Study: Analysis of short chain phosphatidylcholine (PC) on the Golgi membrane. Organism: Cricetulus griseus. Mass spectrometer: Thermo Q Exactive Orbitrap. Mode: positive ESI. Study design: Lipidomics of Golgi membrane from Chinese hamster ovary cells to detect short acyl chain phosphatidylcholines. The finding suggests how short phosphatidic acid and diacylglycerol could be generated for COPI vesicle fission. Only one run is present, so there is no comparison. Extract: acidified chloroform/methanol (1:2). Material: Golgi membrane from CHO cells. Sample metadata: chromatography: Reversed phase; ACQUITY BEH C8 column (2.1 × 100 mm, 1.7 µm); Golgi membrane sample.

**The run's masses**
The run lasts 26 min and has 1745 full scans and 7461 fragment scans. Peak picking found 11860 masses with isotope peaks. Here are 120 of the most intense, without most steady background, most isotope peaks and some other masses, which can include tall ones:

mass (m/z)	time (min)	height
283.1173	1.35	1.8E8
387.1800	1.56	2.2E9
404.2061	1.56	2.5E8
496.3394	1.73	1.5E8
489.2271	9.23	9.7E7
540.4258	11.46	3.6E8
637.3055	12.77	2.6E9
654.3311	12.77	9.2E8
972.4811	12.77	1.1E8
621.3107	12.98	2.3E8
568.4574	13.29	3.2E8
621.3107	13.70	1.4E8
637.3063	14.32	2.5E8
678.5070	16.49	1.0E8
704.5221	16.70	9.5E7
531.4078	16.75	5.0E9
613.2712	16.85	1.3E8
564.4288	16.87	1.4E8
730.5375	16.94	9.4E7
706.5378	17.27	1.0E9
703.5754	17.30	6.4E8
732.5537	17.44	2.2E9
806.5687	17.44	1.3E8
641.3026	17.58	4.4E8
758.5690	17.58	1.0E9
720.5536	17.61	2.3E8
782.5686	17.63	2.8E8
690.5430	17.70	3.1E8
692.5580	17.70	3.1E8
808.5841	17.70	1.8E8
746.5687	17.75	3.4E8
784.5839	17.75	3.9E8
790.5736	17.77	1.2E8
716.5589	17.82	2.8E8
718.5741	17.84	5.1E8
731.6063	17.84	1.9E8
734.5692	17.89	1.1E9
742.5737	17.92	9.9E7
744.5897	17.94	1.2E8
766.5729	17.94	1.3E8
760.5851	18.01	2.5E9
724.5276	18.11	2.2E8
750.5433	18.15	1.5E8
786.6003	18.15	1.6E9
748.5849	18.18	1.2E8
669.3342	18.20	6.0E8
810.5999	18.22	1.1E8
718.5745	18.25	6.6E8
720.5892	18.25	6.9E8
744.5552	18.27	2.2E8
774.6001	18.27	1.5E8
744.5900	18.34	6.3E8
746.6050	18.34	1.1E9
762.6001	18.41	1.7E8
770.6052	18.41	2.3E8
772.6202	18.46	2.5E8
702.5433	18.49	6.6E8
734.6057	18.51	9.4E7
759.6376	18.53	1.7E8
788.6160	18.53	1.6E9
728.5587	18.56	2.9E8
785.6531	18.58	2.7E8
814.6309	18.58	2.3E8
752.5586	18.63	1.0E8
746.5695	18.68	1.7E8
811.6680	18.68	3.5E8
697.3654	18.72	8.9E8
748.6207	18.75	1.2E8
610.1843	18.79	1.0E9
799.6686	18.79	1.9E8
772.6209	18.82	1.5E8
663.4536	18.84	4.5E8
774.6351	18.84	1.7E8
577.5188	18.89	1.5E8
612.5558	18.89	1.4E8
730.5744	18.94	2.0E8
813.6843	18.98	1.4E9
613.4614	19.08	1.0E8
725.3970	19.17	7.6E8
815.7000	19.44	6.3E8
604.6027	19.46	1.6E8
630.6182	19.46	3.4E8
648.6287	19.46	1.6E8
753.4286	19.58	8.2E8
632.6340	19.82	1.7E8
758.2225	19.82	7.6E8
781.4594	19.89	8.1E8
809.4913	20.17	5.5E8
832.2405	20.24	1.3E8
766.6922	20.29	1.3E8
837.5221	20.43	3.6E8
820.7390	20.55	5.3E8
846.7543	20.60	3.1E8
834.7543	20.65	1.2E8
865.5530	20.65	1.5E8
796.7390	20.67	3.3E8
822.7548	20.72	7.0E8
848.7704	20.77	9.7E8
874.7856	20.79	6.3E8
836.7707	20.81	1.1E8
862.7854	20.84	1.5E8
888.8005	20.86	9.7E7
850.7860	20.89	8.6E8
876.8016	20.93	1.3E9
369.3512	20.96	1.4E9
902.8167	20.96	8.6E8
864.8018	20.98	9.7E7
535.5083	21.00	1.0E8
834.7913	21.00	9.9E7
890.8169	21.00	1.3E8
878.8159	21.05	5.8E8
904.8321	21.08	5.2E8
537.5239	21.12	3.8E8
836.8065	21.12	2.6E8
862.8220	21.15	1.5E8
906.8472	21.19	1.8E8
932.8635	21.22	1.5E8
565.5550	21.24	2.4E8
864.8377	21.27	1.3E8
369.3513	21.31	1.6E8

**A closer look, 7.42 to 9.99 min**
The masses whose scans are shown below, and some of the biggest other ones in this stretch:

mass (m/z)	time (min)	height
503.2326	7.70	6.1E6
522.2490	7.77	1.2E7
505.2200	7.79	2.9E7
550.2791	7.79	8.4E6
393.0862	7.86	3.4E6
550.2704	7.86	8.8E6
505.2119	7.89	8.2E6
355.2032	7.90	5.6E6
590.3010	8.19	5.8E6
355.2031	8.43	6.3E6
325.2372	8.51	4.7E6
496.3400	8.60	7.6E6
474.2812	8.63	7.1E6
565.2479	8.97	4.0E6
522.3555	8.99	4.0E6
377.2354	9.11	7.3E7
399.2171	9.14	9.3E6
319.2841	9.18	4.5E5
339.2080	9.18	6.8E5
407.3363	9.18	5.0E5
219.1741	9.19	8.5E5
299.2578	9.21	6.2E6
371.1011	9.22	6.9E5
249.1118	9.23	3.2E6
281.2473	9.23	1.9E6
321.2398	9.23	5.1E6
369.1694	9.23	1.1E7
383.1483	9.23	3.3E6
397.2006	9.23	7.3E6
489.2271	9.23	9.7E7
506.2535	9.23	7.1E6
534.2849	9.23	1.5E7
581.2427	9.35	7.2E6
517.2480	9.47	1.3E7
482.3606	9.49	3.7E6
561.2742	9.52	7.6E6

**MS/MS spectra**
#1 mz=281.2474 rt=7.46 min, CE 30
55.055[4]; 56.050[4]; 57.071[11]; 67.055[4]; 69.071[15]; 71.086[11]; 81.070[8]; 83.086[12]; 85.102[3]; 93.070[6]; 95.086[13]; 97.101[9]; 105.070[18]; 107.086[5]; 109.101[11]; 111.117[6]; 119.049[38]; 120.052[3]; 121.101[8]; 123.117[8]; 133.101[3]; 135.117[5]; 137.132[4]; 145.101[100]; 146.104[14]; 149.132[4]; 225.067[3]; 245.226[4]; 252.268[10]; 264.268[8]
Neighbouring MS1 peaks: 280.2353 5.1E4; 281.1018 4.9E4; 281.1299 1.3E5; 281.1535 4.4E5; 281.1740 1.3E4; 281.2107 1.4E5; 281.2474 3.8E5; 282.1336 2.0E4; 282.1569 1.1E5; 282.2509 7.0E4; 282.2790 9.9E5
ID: Ion formula C18H33O2+; adduct and structure open.
Fragment ions:
57.071: C4H9+
67.055: C5H7+
69.071: C5H9+
71.086: C5H11+
81.070: C6H9+
83.086: C6H11+
93.070: C7H9+
95.086: C7H11+
97.101: C7H13+
105.070: C8H9+
107.086: C8H11+
109.101: C8H13+
111.117: C8H15+
121.101: C9H13+
135.117: C10H15+
145.101: C11H13+
149.132: C11H17+

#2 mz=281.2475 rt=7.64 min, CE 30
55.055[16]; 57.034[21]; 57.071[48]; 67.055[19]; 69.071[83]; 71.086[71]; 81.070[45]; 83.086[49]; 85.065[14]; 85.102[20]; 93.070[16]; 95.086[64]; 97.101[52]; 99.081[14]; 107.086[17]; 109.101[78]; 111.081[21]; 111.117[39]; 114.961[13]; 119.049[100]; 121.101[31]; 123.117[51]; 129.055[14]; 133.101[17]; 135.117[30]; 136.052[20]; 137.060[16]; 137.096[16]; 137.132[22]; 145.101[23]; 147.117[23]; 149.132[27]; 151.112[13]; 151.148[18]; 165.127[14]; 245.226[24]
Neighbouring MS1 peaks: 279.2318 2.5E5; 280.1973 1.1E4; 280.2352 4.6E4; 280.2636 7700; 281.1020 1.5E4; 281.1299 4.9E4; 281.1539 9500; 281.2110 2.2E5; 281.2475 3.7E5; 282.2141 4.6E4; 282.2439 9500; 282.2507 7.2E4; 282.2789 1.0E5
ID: Ion formula C18H33O2+; adduct and structure open.
Fragment ions:
55.055: C4H7+
57.034: C3H5O+
57.071: C4H9+
67.055: C5H7+
69.071: C5H9+
71.086: C5H11+
81.070: C6H9+
83.086: C6H11+
85.065: C5H9O+
85.102: C6H13+
93.070: C7H9+
95.086: C7H11+
97.101: C7H13+
99.081: C6H11O+
107.086: C8H11+
109.101: C8H13+
111.081: C7H11O+
111.117: C8H15+
121.101: C9H13+
133.101: C10H13+
135.117: C10H15+
137.096: C9H13O+
137.132: C10H17+
145.101: C11H13+
147.117: C11H15+
149.132: C11H17+
151.112: C10H15O+
151.148: C11H19+
165.127: C11H17O+

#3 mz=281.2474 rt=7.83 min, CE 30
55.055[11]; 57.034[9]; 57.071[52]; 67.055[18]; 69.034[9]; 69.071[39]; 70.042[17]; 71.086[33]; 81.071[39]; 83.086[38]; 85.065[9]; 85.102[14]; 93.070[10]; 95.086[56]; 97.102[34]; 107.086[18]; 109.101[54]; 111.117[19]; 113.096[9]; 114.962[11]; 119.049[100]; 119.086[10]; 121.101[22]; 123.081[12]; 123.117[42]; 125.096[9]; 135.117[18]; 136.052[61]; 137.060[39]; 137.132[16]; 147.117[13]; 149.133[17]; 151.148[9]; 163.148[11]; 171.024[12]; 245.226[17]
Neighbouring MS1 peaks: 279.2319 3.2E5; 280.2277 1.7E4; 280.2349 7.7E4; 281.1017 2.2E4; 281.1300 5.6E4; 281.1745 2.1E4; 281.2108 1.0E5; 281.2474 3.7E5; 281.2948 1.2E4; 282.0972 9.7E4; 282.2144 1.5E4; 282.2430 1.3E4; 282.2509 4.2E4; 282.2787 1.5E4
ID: Ion formula C18H33O2+; adduct and structure open.
Fragment ions:
55.055: C4H7+
57.034: C3H5O+
57.071: C4H9+
67.055: C5H7+
69.034: C4H5O+
69.071: C5H9+
71.086: C5H11+
81.071: C6H9+
83.086: C6H11+
85.065: C5H9O+
85.102: C6H13+
93.070: C7H9+
95.086: C7H11+
97.102: C7H13+
107.086: C8H11+
109.101: C8H13+
111.117: C8H15+
113.096: C7H13O+
119.086: C9H11+
121.101: C9H13+
123.081: C8H11O+
125.096: C8H13O+
135.117: C10H15+
137.132: C10H17+
147.117: C11H15+
149.133: C11H17+
151.148: C11H19+
163.148: C12H19+

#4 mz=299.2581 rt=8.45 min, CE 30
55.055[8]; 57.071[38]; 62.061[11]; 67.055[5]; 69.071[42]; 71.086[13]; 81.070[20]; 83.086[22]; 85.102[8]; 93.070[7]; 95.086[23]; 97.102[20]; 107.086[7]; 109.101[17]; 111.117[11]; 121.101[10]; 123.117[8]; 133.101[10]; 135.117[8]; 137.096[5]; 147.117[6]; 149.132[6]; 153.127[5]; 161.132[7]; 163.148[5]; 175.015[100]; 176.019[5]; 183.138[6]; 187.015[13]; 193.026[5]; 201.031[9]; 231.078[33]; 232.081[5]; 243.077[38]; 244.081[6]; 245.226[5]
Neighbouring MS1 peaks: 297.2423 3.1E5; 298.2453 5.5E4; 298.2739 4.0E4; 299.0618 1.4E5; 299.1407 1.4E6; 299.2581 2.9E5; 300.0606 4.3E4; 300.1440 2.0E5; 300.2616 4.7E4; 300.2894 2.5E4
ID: Ion formula C18H35O3+; adduct and structure open. The spectrum may be mixed.
Fragment ions:
55.055: C4H7+
57.071: C4H9+
67.055: C5H7+
69.071: C5H9+
71.086: C5H11+
81.070: C6H9+
83.086: C6H11+
85.102: C6H13+
93.070: C7H9+
95.086: C7H11+
97.102: C7H13+
107.086: C8H11+
109.101: C8H13+
111.117: C8H15+
121.101: C9H13+
133.101: C10H13+
135.117: C10H15+
137.096: C9H13O+
147.117: C11H15+
149.132: C11H17+
153.127: C10H17O+
161.132: C12H17+
163.148: C12H19+
183.138: C11H19O2+
245.226: C18H29+ loss of 3 H2O
Candidates, with the chance of each:
FA 18:1+1O, CCCCCCCCC1OC1CCCCCCCC(=O)O as [M+H]+ 0.10
10-Oxooctadecanoic acid, CCCCCCCCC(=O)CCCCCCCCC(=O)O as [M+H]+ 0.04
9,10-Dihydroxystearic acid, CCCCCCCCC(O)C(O)CCCCCCCC(=O)O as [M+H-H2O]+ 0.03
not listed 0.83

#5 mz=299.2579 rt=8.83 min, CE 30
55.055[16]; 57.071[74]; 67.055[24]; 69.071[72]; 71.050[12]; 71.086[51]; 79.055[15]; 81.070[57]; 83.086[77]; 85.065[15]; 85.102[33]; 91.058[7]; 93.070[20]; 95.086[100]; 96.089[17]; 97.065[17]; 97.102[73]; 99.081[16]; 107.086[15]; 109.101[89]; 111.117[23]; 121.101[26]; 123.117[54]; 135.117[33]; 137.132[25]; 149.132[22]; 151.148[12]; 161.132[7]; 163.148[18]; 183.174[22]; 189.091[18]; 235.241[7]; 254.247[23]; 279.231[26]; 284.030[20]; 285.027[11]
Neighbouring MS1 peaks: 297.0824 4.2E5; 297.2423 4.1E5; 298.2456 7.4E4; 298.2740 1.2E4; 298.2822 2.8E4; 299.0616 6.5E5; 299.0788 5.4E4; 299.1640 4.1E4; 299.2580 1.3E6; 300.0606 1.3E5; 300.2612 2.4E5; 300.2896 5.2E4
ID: Ion formula C18H35O3+; adduct and structure open.
Fragment ions:
55.055: C4H7+
57.071: C4H9+
67.055: C5H7+
69.071: C5H9+
71.050: C4H7O+
71.086: C5H11+
79.055: C6H7+
81.070: C6H9+
83.086: C6H11+
85.065: C5H9O+
85.102: C6H13+
93.070: C7H9+
95.086: C7H11+
97.065: C6H9O+
97.102: C7H13+
99.081: C6H11O+
107.086: C8H11+
109.101: C8H13+
111.117: C8H15+
121.101: C9H13+
135.117: C10H15+
137.132: C10H17+
149.132: C11H17+
151.148: C11H19+
161.132: C12H17+
163.148: C12H19+
183.174: C12H23O+

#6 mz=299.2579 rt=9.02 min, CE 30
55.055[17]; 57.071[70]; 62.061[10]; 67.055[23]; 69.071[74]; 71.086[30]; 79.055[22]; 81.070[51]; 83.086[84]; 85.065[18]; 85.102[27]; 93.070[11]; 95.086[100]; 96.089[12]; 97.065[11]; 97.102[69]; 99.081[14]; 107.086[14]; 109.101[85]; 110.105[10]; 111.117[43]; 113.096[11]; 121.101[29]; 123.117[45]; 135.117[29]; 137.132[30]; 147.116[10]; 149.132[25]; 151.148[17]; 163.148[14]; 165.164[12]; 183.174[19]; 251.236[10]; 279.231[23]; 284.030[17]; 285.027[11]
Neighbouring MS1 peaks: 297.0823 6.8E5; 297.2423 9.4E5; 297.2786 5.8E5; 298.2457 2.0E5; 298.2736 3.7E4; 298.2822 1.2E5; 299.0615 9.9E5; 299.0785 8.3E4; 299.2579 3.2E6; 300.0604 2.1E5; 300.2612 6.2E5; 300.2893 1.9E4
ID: Ion formula C18H35O3+; adduct and structure open.
Fragment ions:
55.055: C4H7+
57.071: C4H9+
67.055: C5H7+
69.071: C5H9+
71.086: C5H11+
79.055: C6H7+
81.070: C6H9+
83.086: C6H11+
85.065: C5H9O+
85.102: C6H13+
93.070: C7H9+
95.086: C7H11+
97.065: C6H9O+
97.102: C7H13+
99.081: C6H11O+
107.086: C8H11+
109.101: C8H13+
111.117: C8H15+
113.096: C7H13O+
121.101: C9H13+
135.117: C10H15+
137.132: C10H17+
147.116: C11H15+
149.132: C11H17+
151.148: C11H19+
163.148: C12H19+
165.164: C12H21+
183.174: C12H23O+

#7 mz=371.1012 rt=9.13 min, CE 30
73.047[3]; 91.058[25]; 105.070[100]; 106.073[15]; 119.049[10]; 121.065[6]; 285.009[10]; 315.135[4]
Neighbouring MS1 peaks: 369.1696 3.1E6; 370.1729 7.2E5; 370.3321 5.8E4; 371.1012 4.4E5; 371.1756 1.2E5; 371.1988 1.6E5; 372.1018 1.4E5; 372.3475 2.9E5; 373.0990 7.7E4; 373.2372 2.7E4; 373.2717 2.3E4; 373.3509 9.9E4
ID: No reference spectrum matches. No confident formula. By mass alone: 121.065 C8H9O+, 105.070 C8H9+.

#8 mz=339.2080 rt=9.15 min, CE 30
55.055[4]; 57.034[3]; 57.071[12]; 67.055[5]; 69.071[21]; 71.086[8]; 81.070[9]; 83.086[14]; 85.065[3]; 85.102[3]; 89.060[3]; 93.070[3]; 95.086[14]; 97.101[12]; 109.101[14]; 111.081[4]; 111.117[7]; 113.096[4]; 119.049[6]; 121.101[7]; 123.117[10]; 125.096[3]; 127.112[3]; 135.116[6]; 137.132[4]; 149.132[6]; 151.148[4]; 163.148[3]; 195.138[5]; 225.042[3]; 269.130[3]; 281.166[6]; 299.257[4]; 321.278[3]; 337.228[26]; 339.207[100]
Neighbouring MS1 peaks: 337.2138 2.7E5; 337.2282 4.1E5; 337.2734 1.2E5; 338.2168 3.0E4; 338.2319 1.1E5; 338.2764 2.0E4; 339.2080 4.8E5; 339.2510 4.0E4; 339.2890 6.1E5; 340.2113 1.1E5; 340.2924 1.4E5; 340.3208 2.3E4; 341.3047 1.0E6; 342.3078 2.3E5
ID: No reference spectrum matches. No confident formula. By mass alone: 151.148 C11H19+, 125.096 C8H13O+, 121.101 C9H13+, 113.096 C7H13O+, 111.117 C8H15+, 111.081 C7H11O+, 109.101 C8H13+, 97.101 C7H13+, 95.086 C7H11+, 93.070 C7H9+, 89.060 C4H9O2+, 85.102 C6H13+, 85.065 C5H9O+, 83.086 C6H11+, 81.070 C6H9+, 71.086 C5H11+, 69.071 C5H9+, 67.055 C5H7+. The spectrum may be mixed.

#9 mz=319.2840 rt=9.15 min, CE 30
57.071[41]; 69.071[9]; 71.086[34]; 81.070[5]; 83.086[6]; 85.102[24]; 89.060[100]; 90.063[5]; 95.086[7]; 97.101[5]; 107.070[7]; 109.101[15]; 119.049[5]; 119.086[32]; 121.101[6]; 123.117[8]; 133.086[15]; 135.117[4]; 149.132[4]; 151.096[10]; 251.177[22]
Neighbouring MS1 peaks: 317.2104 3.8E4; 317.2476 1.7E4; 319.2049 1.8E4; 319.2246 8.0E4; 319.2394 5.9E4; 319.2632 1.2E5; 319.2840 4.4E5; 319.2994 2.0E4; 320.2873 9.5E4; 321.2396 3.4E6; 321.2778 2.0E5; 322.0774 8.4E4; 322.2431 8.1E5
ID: Likely Triethylene Glycol Monododecyl Ether, CCCCCCCCCCCCOCCOCCOCCO or a close isomer (C18H38O4, [M+H]+).
Fragment ions:
57.071: C4H9+
69.071: C5H9+
71.086: C5H11+
81.070: C6H9+
83.086: C6H11+
85.102: C6H13+
95.086: C7H11+
97.101: C7H13+
107.070: C4H11O3+
109.101: C8H13+
119.086: C9H11+
121.101: C9H13+
151.096: C6H15O4+

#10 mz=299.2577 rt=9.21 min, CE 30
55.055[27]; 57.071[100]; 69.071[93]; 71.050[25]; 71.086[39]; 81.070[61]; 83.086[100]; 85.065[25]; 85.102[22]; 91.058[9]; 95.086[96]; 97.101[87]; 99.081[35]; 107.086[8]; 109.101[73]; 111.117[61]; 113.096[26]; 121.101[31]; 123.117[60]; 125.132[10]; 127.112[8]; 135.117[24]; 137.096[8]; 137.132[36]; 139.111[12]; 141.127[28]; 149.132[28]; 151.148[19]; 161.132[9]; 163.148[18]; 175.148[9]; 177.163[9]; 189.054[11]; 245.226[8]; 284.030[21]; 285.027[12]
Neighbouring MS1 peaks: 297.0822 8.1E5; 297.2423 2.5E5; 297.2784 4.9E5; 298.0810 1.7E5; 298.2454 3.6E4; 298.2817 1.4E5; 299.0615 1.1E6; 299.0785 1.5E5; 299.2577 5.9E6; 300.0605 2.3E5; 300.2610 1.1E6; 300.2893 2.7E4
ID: C18H35O3+; most likely C18H34O3 as [M+H]+. No structure assigned.
Fragment ions:
55.055: C4H7+
57.071: C4H9+
69.071: C5H9+
71.050: C4H7O+
71.086: C5H11+
81.070: C6H9+
83.086: C6H11+
85.065: C5H9O+
85.102: C6H13+
95.086: C7H11+
97.101: C7H13+
99.081: C6H11O+
107.086: C8H11+
109.101: C8H13+
111.117: C8H15+
113.096: C7H13O+
121.101: C9H13+
125.132: C9H17+
127.112: C8H15O+
135.117: C10H15+
137.096: C9H13O+
137.132: C10H17+
139.111: C9H15O+
141.127: C9H17O+
149.132: C11H17+
151.148: C11H19+
161.132: C12H17+
163.148: C12H19+

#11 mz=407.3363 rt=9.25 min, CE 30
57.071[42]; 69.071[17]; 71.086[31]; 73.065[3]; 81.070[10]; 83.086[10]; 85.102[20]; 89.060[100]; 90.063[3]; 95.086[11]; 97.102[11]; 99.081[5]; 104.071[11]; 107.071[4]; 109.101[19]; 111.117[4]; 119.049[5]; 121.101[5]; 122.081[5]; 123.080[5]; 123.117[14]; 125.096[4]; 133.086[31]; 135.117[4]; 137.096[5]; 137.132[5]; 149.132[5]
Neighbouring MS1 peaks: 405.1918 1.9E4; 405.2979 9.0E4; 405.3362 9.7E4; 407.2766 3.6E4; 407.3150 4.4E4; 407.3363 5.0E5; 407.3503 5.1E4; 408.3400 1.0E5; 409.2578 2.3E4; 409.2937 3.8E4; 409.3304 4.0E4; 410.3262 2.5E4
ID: Likely Laureth-5, CCCCCCCCCCCCOCCOCCOCCOCCOCCO or a close isomer (C22H46O6, [M+H]+).
Fragment ions:
57.071: C4H9+
69.071: C5H9+
71.086: C5H11+
81.070: C6H9+
83.086: C6H11+
85.102: C6H13+
95.086: C7H11+
97.102: C7H13+
99.081: C6H11O+
109.101: C8H13+
111.117: C8H15+
119.049: C8H7O+
121.101: C9H13+
123.080: C8H11O+
135.117: C10H15+
137.096: C9H13O+
137.132: C10H17+
149.132: C11H17+

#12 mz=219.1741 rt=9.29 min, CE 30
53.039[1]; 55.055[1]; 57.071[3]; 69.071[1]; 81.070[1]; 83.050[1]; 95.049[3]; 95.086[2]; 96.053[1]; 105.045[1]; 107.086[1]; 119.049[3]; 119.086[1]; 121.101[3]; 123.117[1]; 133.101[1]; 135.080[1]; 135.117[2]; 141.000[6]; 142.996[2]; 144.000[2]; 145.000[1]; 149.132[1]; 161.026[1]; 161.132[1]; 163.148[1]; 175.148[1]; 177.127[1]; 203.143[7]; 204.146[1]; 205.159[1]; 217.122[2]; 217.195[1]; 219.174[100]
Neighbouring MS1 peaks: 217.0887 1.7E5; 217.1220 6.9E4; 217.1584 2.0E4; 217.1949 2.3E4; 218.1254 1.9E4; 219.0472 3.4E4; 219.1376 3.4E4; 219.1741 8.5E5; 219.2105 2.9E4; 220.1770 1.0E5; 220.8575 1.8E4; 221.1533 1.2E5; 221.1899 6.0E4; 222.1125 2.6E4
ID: C15H23O+; most likely C15H22O as [M+H]+. No structure assigned.
Fragment ions:
53.039: C4H5+
55.055: C4H7+
57.071: C4H9+
69.071: C5H9+
81.070: C6H9+
83.050: C5H7O+
95.049: C6H7O+
95.086: C7H11+
107.086: C8H11+
119.049: C8H7O+
119.086: C9H11+
121.101: C9H13+ loss of C6H10O
133.101: C10H13+ loss of C5H10O
135.080: C9H11O+ loss of C6H12
135.117: C10H15+ loss of C5H8O
149.132: C11H17+ loss of C4H6O
161.132: C12H17+ loss of C3H6O
163.148: C12H19+ loss of C3H4O
175.148: C13H19+ loss of C2H4O
177.127: C12H17O+ loss of C3H6
203.143: C14H19O+ loss of CH4
205.159: C14H21O+ loss of CH2
219.174: C15H23O+ precursor
Candidates for C15H22O [M+H]+, with the chance of each:
beta-Sinensal, C=CC(=C)CCC=C(C)CCC=C(C)C=O 0.47
alpha-Sinensal, C=CC(C)=CCC=C(C)CCC=C(C)C=O 0.18
not listed 0.35

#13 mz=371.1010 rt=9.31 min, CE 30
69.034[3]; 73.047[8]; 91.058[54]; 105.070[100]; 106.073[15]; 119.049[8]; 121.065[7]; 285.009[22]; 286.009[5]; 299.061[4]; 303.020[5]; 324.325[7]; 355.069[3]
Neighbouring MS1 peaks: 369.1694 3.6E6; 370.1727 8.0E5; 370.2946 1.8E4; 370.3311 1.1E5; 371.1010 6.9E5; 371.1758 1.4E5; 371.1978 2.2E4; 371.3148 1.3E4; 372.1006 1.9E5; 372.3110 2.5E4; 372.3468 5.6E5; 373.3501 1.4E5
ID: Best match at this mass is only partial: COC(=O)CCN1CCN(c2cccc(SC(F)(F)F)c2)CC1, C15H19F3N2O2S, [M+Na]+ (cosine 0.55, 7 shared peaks). No confident formula. By mass alone: 121.065 C8H9O+, 105.070 C8H9+.

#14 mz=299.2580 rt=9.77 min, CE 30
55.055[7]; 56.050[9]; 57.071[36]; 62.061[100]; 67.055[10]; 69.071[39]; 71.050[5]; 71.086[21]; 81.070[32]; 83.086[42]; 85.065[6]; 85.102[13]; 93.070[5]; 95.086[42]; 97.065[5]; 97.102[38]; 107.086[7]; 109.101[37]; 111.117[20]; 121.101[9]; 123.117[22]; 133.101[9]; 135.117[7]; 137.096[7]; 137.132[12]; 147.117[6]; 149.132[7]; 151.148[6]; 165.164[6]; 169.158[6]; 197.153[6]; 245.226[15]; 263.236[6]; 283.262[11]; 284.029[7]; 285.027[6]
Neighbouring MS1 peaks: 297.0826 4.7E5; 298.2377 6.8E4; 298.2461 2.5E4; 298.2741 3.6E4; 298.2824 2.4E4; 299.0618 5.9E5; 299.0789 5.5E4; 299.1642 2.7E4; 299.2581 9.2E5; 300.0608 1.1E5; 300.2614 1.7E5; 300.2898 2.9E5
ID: C18H35O3+; most likely C18H34O3 as [M+H]+. No structure assigned. Likely class: Fatty Acyls.
Fragment ions:
55.055: C4H7+
57.071: C4H9+
67.055: C5H7+
69.071: C5H9+
71.050: C4H7O+
71.086: C5H11+
81.070: C6H9+
83.086: C6H11+
85.065: C5H9O+
85.102: C6H13+
93.070: C7H9+
95.086: C7H11+
97.065: C6H9O+
97.102: C7H13+
107.086: C8H11+
109.101: C8H13+
111.117: C8H15+
121.101: C9H13+
133.101: C10H13+
135.117: C10H15+
137.096: C9H13O+
137.132: C10H17+
147.117: C11H15+
149.132: C11H17+
151.148: C11H19+
165.164: C12H21+
169.158: C11H21O+
197.153: C12H21O2+
263.236: C18H31O+ loss of 2 H2O
Candidates for C18H34O3 [M+H]+, with the chance of each:
9-Oxooctadecanoic acid, CCCCCCCCCC(=O)CCCCCCCC(=O)O 0.46
10-Oxooctadecanoic acid, CCCCCCCCC(=O)CCCCCCCCC(=O)O 0.05
FA 18:1+1O, CCCCCCCCC1OC1CCCCCCCC(=O)O 0.04
not listed 0.45

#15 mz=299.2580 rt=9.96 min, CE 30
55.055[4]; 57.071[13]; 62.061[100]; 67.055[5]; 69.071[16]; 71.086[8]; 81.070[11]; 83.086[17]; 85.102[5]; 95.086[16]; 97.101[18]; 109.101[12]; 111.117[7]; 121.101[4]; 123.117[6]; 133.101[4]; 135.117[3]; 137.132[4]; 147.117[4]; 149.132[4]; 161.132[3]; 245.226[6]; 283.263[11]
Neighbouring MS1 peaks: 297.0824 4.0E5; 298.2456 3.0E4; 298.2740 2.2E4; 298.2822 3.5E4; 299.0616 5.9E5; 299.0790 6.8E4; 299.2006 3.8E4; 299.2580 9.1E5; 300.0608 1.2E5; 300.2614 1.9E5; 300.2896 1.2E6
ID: C18H35O3+; most likely C18H34O3 as [M+H]+. No structure assigned.

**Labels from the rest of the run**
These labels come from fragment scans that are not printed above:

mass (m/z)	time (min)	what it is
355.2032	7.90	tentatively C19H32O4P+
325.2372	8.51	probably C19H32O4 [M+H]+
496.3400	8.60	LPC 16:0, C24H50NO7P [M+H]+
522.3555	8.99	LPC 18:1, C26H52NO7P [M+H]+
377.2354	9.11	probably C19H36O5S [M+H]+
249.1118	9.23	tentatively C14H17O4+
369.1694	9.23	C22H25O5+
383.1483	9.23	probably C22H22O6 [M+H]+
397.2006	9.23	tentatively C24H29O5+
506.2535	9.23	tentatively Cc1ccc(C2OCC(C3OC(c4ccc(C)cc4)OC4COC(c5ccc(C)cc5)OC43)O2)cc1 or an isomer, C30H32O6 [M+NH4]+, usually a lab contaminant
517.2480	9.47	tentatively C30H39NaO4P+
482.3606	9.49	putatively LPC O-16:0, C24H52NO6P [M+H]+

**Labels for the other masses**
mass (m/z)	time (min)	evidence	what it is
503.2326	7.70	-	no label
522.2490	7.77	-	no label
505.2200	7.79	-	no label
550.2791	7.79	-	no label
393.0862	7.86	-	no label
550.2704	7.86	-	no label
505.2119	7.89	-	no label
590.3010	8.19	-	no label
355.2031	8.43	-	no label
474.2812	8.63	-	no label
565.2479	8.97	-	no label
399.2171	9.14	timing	probably [M+Na]+ of the molecule that gives 377.2354 (C19H36O5S)
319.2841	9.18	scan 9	likely Triethylene Glycol Monododecyl Ether or an isomer, C18H38O4 [M+H]+, usually a lab contaminant
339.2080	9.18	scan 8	no label
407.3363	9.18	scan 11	likely Laureth-5 or an isomer, C22H46O6 [M+H]+, usually a lab contaminant
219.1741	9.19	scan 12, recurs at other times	probably C15H22O [M+H]+ (perhaps background, or a peak's tail)
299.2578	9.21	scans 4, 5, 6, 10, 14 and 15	probably C18H34O3 [M+H]+
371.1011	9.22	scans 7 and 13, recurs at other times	no label (perhaps background, or a peak's tail)
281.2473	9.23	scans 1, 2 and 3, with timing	probably [M+H-H2O]+ of the molecule that gives 299.2578 (C18H34O3)
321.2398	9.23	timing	probably [M+Na]+ of the molecule that gives 299.2578 (C18H34O3)
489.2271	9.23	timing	probably [M+H]+ of the molecule that gives 506.2535 (C30H32O6), usually a lab contaminant
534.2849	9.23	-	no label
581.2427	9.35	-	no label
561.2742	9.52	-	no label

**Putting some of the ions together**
- At 9.11 min, 2 masses probably come from one molecule, C19H36O5S: 377.2354 [M+H]+ and 399.2171 [M+Na]+.
- At 9.21 min, 3 masses probably come from one molecule, C18H34O3: 299.2578 [M+H]+, 321.2398 [M+Na]+ and 281.2473 [M+H-H2O]+.
- At 9.23 min, 2 masses probably come from one molecule, tentatively Cc1ccc(C2OCC(C3OC(c4ccc(C)cc4)OC4COC(c5ccc(C)cc5)OC43)O2)cc1 or an isomer (C30H32O6), usually a lab contaminant: 506.2535 [M+NH4]+ and 489.2271 [M+H]+.